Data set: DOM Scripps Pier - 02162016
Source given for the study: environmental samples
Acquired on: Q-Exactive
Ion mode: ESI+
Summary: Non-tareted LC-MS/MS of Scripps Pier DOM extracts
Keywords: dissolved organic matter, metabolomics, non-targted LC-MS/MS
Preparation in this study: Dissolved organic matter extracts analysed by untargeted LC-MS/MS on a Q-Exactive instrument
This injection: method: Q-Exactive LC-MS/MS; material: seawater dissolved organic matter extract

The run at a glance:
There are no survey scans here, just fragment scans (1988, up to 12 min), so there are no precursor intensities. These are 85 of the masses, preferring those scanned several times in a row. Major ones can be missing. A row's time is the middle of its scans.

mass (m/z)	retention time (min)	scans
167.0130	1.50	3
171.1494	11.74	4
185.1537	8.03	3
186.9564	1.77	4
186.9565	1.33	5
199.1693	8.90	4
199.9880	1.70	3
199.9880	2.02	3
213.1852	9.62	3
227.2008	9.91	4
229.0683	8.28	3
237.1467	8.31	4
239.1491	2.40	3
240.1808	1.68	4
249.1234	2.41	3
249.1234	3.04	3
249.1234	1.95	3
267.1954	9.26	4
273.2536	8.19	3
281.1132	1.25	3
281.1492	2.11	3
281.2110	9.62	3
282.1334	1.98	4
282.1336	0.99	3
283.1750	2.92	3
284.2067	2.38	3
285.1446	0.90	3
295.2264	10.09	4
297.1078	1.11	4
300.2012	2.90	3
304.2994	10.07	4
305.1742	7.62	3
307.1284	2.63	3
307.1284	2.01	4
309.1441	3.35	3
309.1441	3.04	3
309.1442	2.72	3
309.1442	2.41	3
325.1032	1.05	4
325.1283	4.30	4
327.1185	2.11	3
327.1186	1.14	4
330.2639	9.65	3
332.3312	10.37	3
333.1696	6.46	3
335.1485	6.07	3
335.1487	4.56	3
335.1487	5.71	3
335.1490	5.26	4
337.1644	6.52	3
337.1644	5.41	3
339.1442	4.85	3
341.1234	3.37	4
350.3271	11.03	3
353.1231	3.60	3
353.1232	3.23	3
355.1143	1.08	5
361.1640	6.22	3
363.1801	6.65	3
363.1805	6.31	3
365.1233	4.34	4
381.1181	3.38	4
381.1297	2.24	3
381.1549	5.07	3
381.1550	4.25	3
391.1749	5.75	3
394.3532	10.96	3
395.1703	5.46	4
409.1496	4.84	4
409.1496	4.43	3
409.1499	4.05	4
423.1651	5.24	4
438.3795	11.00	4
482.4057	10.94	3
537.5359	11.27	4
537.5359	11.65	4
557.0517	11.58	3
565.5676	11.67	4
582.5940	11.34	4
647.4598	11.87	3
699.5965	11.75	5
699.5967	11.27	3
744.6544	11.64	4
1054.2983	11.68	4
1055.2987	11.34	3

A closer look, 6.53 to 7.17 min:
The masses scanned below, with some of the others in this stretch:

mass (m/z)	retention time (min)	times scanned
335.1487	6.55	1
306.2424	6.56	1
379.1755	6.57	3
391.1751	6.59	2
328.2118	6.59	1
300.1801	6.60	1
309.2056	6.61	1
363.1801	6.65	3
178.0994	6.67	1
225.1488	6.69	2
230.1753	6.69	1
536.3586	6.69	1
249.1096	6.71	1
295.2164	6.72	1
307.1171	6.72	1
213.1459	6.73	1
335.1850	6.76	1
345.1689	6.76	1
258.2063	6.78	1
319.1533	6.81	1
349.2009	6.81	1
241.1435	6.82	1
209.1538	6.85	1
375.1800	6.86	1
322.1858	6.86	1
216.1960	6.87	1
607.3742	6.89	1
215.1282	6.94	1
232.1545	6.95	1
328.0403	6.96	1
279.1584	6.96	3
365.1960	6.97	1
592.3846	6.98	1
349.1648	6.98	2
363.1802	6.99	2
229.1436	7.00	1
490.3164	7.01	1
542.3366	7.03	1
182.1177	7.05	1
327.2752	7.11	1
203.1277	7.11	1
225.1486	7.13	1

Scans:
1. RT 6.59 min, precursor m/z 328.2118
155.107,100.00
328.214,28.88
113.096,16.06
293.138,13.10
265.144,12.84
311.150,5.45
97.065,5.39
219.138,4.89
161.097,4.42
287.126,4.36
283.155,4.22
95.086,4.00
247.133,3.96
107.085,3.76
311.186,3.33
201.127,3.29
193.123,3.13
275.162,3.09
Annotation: Ion formula probably C17H30NO5+. Confidence 0.53.
Peak assignments: 328.214 C17H30NO5+ precursor; 283.155 C15H23O5+; 265.144 C15H21O4+; 219.138 C14H19O2+; 161.097 C11H13O+; 155.107 C9H15O2+; 113.096 C7H13O+; 97.065 C6H9O+

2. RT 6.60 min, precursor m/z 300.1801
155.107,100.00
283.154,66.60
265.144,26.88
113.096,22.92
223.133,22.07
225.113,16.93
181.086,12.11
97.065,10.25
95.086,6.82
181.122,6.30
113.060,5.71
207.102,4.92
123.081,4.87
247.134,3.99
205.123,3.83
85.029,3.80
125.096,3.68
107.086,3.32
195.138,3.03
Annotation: C15H26NO5+; most likely C15H22O5 as [M+NH4]+. No structure assigned. Confidence 0.99.
Peak assignments: 283.154 C15H23O5+; 265.144 C15H21O4+; 225.113 C12H17O4+; 223.133 C13H19O3+; 207.102 C12H15O3+; 181.122 C11H17O2+; 181.086 C10H13O3+; 155.107 C9H15O2+; 123.081 C8H11O+; 113.096 C7H13O+; 113.060 C6H9O2+; 97.065 C6H9O+; 95.086 C7H11+

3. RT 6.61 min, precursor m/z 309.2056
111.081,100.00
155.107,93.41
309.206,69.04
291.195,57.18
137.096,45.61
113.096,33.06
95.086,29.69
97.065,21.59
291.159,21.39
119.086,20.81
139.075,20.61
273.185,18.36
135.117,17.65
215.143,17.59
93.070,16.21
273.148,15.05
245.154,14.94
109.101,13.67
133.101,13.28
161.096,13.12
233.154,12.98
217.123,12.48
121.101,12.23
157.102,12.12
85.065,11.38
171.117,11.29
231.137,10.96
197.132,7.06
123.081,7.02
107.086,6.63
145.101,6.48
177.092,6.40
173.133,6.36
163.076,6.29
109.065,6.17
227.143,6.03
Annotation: Composition C18H29O4+; not identified further. Confidence 0.99.
Peak assignments: 309.206 C18H29O4+ precursor; 291.195 C18H27O3+; 273.185 C18H25O2+; 245.154 C16H21O2+; 233.154 C15H21O2+; 231.137 C15H19O2+; 227.143 C16H19O+; 215.143 C15H19O+; 197.132 C15H17+; 177.092 C11H13O2+; 173.133 C13H17+; 163.076 C10H11O2+; 161.096 C11H13O+; 157.102 C12H13+; 155.107 C9H15O2+; 145.101 C11H13+; 139.075 C8H11O2+; 137.096 C9H13O+; 135.117 C10H15+; 133.101 C10H13+; 123.081 C8H11O+; 121.101 C9H13+; 119.086 C9H11+; 113.096 C7H13O+; 111.081 C7H11O+; 109.101 C8H13+; 109.065 C7H9O+; 107.086 C8H11+; 97.065 C6H9O+; 95.086 C7H11+; 93.070 C7H9+; 85.065 C5H9O+

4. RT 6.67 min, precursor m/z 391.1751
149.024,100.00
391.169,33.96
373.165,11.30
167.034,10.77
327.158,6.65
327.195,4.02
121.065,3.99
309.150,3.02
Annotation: C21H27O7+; most likely C21H26O7 as [M+H]+. No structure assigned. A better scan would help confirm this. Confidence 0.84.
Peak assignments: 373.165 C21H25O6+; 327.158 C20H23O4+; 167.034 C8H7O4+; 149.024 C8H5O3+

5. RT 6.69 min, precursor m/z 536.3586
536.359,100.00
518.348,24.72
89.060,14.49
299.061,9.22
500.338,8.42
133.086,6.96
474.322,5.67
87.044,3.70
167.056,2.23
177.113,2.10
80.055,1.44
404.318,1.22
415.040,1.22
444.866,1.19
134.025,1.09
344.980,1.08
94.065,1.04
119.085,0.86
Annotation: Ion formula probably C30H50NO7+. Confidence 0.69.
Peak assignments: 536.359 C30H50NO7+ precursor; 518.348 C30H48NO6+; 500.338 C30H46NO5+; 474.322 C28H44NO5+; 404.318 C25H42NO3+; 167.056 C5H11O6+; 94.065 C6H8N+; 87.044 C4H7O2+
Ranked candidates for C30H49NO7 [M+H]+: 0.09 Melearoride B, CCCC(O)CC1CCC(C)CCCCC(=O)N(C)C(Cc2ccc(OCC(O)C(C)(C)O)cc2)C(=O)O1; 0.04 Borrelidin I, CC(=O)NCC1=CC=CCC(C2CCCC2C(=O)O)OC(=O)CC(O)C(C)CC(C)CC(C)CC(C)C1O; 0.87 none of these

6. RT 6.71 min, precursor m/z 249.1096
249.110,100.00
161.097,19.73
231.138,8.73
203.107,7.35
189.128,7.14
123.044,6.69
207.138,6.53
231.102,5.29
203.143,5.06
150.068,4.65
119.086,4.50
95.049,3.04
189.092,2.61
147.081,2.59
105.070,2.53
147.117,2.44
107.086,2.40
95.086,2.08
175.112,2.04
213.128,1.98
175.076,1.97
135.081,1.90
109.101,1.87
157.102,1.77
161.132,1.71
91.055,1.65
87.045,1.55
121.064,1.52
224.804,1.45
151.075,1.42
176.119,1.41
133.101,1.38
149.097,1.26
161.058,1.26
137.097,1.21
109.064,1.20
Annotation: Ion formula probably C12H18NaO4+. Confidence 0.59.
Peak assignments: 249.110 C12H18NaO4+ precursor; 189.092 C12H13O2+; 175.112 C12H15O+; 175.076 C11H11O2+; 161.097 C11H13O+; 161.058 C8H10NaO2+; 157.102 C12H13+; 151.075 C9H11O2+; 150.068 C9H10O2+•; 149.097 C10H13O+; 147.117 C11H15+; 147.081 C10H11O+; 137.097 C9H13O+; 135.081 C9H11O+; 133.101 C10H13+; 123.044 C7H7O2+; 121.064 C8H9O+; 119.086 C9H11+; 109.101 C8H13+; 109.064 C7H9O+; 107.086 C8H11+; 105.070 C8H9+; 95.086 C7H11+; 95.049 C6H7O+; 91.055 C7H7+; 87.045 C4H7O2+

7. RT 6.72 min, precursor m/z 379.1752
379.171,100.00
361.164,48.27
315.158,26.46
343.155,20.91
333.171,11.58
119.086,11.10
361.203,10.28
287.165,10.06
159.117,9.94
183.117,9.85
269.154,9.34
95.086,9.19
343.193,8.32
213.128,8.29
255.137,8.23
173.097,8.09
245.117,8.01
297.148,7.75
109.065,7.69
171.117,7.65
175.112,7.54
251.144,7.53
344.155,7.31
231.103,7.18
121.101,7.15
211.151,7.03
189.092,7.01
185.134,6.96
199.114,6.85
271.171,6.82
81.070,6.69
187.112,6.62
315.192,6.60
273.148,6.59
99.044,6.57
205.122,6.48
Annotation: Mass differences fit H2O to 361.164, 2 H2O to 343.155, CH2O2 to 333.171. Fragments with one fitting formula: 171.117 C13H15+, 159.117 C12H15+, 121.101 C9H13+, 119.086 C9H11+, 109.065 C7H9O+, 99.044 C5H7O2+, 95.086 C7H11+, 81.070 C6H9+.

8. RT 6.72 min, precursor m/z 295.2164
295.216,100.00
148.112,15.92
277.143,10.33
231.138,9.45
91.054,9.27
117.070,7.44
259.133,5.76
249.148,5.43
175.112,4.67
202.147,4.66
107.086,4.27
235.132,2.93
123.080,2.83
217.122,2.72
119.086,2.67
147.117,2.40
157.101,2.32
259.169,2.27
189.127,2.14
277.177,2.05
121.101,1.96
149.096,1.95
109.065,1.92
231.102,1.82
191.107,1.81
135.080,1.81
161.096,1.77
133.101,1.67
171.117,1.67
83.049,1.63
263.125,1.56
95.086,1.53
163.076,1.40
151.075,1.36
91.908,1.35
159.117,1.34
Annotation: Ion formula probably C20H27N2+.

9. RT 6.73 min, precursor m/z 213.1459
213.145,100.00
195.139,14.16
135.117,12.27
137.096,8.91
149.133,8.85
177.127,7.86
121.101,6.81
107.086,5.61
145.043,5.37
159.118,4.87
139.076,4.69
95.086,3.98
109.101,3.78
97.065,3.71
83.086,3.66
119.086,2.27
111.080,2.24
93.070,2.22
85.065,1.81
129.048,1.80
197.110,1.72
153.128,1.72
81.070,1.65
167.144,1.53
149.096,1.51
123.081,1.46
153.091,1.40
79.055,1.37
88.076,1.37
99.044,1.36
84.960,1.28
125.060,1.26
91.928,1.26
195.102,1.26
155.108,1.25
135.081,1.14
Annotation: Fragments with one fitting formula: 139.076 C8H11O2+, 137.096 C9H13O+.

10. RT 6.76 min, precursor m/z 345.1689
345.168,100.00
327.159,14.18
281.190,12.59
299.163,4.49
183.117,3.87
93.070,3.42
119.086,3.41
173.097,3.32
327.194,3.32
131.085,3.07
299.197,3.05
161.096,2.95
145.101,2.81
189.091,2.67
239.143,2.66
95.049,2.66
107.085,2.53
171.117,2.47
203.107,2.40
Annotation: Ion formula probably C20H25O5+. Confidence 0.69.
Peak assignments: 345.168 C20H25O5+ precursor; 327.159 C20H23O4+; 239.143 C17H19O+; 203.107 C13H15O2+; 189.091 C12H13O2+; 183.117 C14H15+; 173.097 C12H13O+; 171.117 C13H15+; 161.096 C11H13O+; 145.101 C11H13+; 131.085 C10H11+; 119.086 C9H11+; 107.085 C8H11+; 95.049 C6H7O+; 93.070 C7H9+

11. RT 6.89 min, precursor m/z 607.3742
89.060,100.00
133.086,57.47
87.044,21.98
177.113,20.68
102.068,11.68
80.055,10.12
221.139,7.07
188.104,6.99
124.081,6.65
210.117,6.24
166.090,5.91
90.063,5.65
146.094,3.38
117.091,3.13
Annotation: Fragments with one fitting formula: 133.086 C6H13O3+, 89.060 C4H9O2+, 87.044 C4H7O2+.

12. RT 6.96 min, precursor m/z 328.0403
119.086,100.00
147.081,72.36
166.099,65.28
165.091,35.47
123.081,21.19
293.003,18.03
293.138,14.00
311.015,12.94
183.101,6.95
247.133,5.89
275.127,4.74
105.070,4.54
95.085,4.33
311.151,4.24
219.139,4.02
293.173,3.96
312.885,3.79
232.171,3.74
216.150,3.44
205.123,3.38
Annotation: Mass differences fit NH3 to 311.015, H2O + NH3 to 293.003. Fragments with one fitting formula: 123.081 C8H11O+, 119.086 C9H11+. Candidate ion formulas, none certain: C14H15ClNO4S+, score 0.44.

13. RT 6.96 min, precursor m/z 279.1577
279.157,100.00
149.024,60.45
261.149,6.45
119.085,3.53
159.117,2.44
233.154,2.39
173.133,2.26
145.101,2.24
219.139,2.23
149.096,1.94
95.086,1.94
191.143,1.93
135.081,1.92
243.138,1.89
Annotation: Fragments with one fitting formula: 119.085 C9H11+. Candidate ion formulas, none certain: C10H24N4O3P+, score 0.44.

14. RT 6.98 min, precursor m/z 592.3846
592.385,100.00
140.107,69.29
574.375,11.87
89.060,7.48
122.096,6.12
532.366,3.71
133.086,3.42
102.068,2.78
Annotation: Ion formula probably C33H54NO8+. A better scan would help confirm this. Confidence 0.89.
Peak assignments: 592.385 C33H54NO8+ precursor; 574.375 C33H52NO7+; 532.366 C31H50NO6+; 140.107 C8H14NO+; 122.096 C8H12N+

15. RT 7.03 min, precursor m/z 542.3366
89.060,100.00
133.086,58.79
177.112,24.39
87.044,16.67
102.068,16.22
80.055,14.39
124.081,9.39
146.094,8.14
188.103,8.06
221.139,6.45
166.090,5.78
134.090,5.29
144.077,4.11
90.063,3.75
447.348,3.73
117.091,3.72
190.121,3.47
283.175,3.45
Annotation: Fragments with one fitting formula: 133.086 C6H13O3+, 89.060 C4H9O2+, 87.044 C4H7O2+.

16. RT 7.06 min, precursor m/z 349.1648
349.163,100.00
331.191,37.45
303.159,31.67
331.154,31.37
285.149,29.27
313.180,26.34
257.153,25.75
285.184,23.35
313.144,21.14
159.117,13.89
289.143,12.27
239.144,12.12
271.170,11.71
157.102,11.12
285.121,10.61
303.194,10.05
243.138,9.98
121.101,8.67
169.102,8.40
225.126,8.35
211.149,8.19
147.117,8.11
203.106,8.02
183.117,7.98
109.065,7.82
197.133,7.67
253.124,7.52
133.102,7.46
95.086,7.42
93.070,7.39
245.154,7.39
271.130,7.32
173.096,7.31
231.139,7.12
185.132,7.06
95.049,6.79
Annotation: C19H25O6+; most likely C19H24O6 as [M+H]+. No structure assigned. Confidence 0.83.
Peak assignments: 349.163 C19H25O6+ precursor; 331.154 C19H23O5+; 313.144 C19H21O4+; 303.159 C18H23O4+; 285.149 C18H21O3+; 271.170 C18H23O2+; 257.153 C17H21O2+; 253.124 C17H17O2+; 245.154 C16H21O2+; 243.138 C16H19O2+; 239.144 C17H19O+; 231.139 C15H19O2+; 211.149 C16H19+; 197.133 C15H17+; 185.132 C14H17+; 183.117 C14H15+; 173.096 C12H13O+; 169.102 C13H13+; 159.117 C12H15+; 157.102 C12H13+; 147.117 C11H15+; 133.102 C10H13+; 121.101 C9H13+; 109.065 C7H9O+; 95.086 C7H11+; 95.049 C6H7O+; 93.070 C7H9+

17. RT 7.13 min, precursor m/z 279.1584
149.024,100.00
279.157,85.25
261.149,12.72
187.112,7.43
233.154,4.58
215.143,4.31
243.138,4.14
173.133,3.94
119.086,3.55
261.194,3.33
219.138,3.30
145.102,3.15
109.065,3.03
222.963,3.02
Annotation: Mass differences fit H2O to 261.149. Candidate ion formulas, none certain: C16H23O4+, score 0.89. Under C16H23O4+: assigned ions: 261.149 C16H21O3+, 243.138 C16H19O2+, 233.154 C15H21O2+, 215.143 C15H19O+, 187.112 C13H15O+, 149.024 C8H5O3+. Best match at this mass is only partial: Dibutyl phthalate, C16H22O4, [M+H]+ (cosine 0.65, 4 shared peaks).

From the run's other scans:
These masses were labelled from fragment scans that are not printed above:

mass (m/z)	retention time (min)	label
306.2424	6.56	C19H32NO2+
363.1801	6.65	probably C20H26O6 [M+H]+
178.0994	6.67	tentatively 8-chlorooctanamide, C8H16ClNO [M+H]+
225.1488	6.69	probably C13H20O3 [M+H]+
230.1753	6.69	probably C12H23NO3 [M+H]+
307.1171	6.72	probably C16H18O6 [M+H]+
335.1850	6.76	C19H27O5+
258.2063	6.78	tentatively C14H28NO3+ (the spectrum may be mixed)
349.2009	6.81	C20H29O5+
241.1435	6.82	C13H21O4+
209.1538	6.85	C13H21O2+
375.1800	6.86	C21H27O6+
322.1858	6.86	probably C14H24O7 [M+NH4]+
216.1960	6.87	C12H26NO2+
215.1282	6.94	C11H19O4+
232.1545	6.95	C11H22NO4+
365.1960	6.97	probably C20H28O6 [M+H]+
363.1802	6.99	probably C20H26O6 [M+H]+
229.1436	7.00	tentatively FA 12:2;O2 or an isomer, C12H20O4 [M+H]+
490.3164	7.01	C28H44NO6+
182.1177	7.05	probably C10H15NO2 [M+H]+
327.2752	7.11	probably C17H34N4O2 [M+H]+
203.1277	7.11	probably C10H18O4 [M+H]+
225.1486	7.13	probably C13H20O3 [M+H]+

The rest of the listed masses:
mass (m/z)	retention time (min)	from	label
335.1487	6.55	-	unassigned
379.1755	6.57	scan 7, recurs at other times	unassigned (perhaps background, or a peak's tail)
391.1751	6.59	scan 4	probably C21H26O7 [M+H]+
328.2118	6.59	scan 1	tentatively C17H30NO5+
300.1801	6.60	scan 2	probably C15H22O5 [M+NH4]+
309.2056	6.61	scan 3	C18H29O4+
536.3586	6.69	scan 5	tentatively C30H50NO7+
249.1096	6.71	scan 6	tentatively C12H18NaO4+
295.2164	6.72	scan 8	tentatively C20H27N2+
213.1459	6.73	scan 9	unassigned
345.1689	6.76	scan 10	tentatively C20H25O5+
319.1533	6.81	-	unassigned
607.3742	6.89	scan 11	unassigned
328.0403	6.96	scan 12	unassigned
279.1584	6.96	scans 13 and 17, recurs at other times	unassigned (perhaps background, or a peak's tail)
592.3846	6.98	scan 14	tentatively C33H54NO8+
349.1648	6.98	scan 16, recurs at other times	probably C19H24O6 [M+H]+ (perhaps background, or a peak's tail)
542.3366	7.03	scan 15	unassigned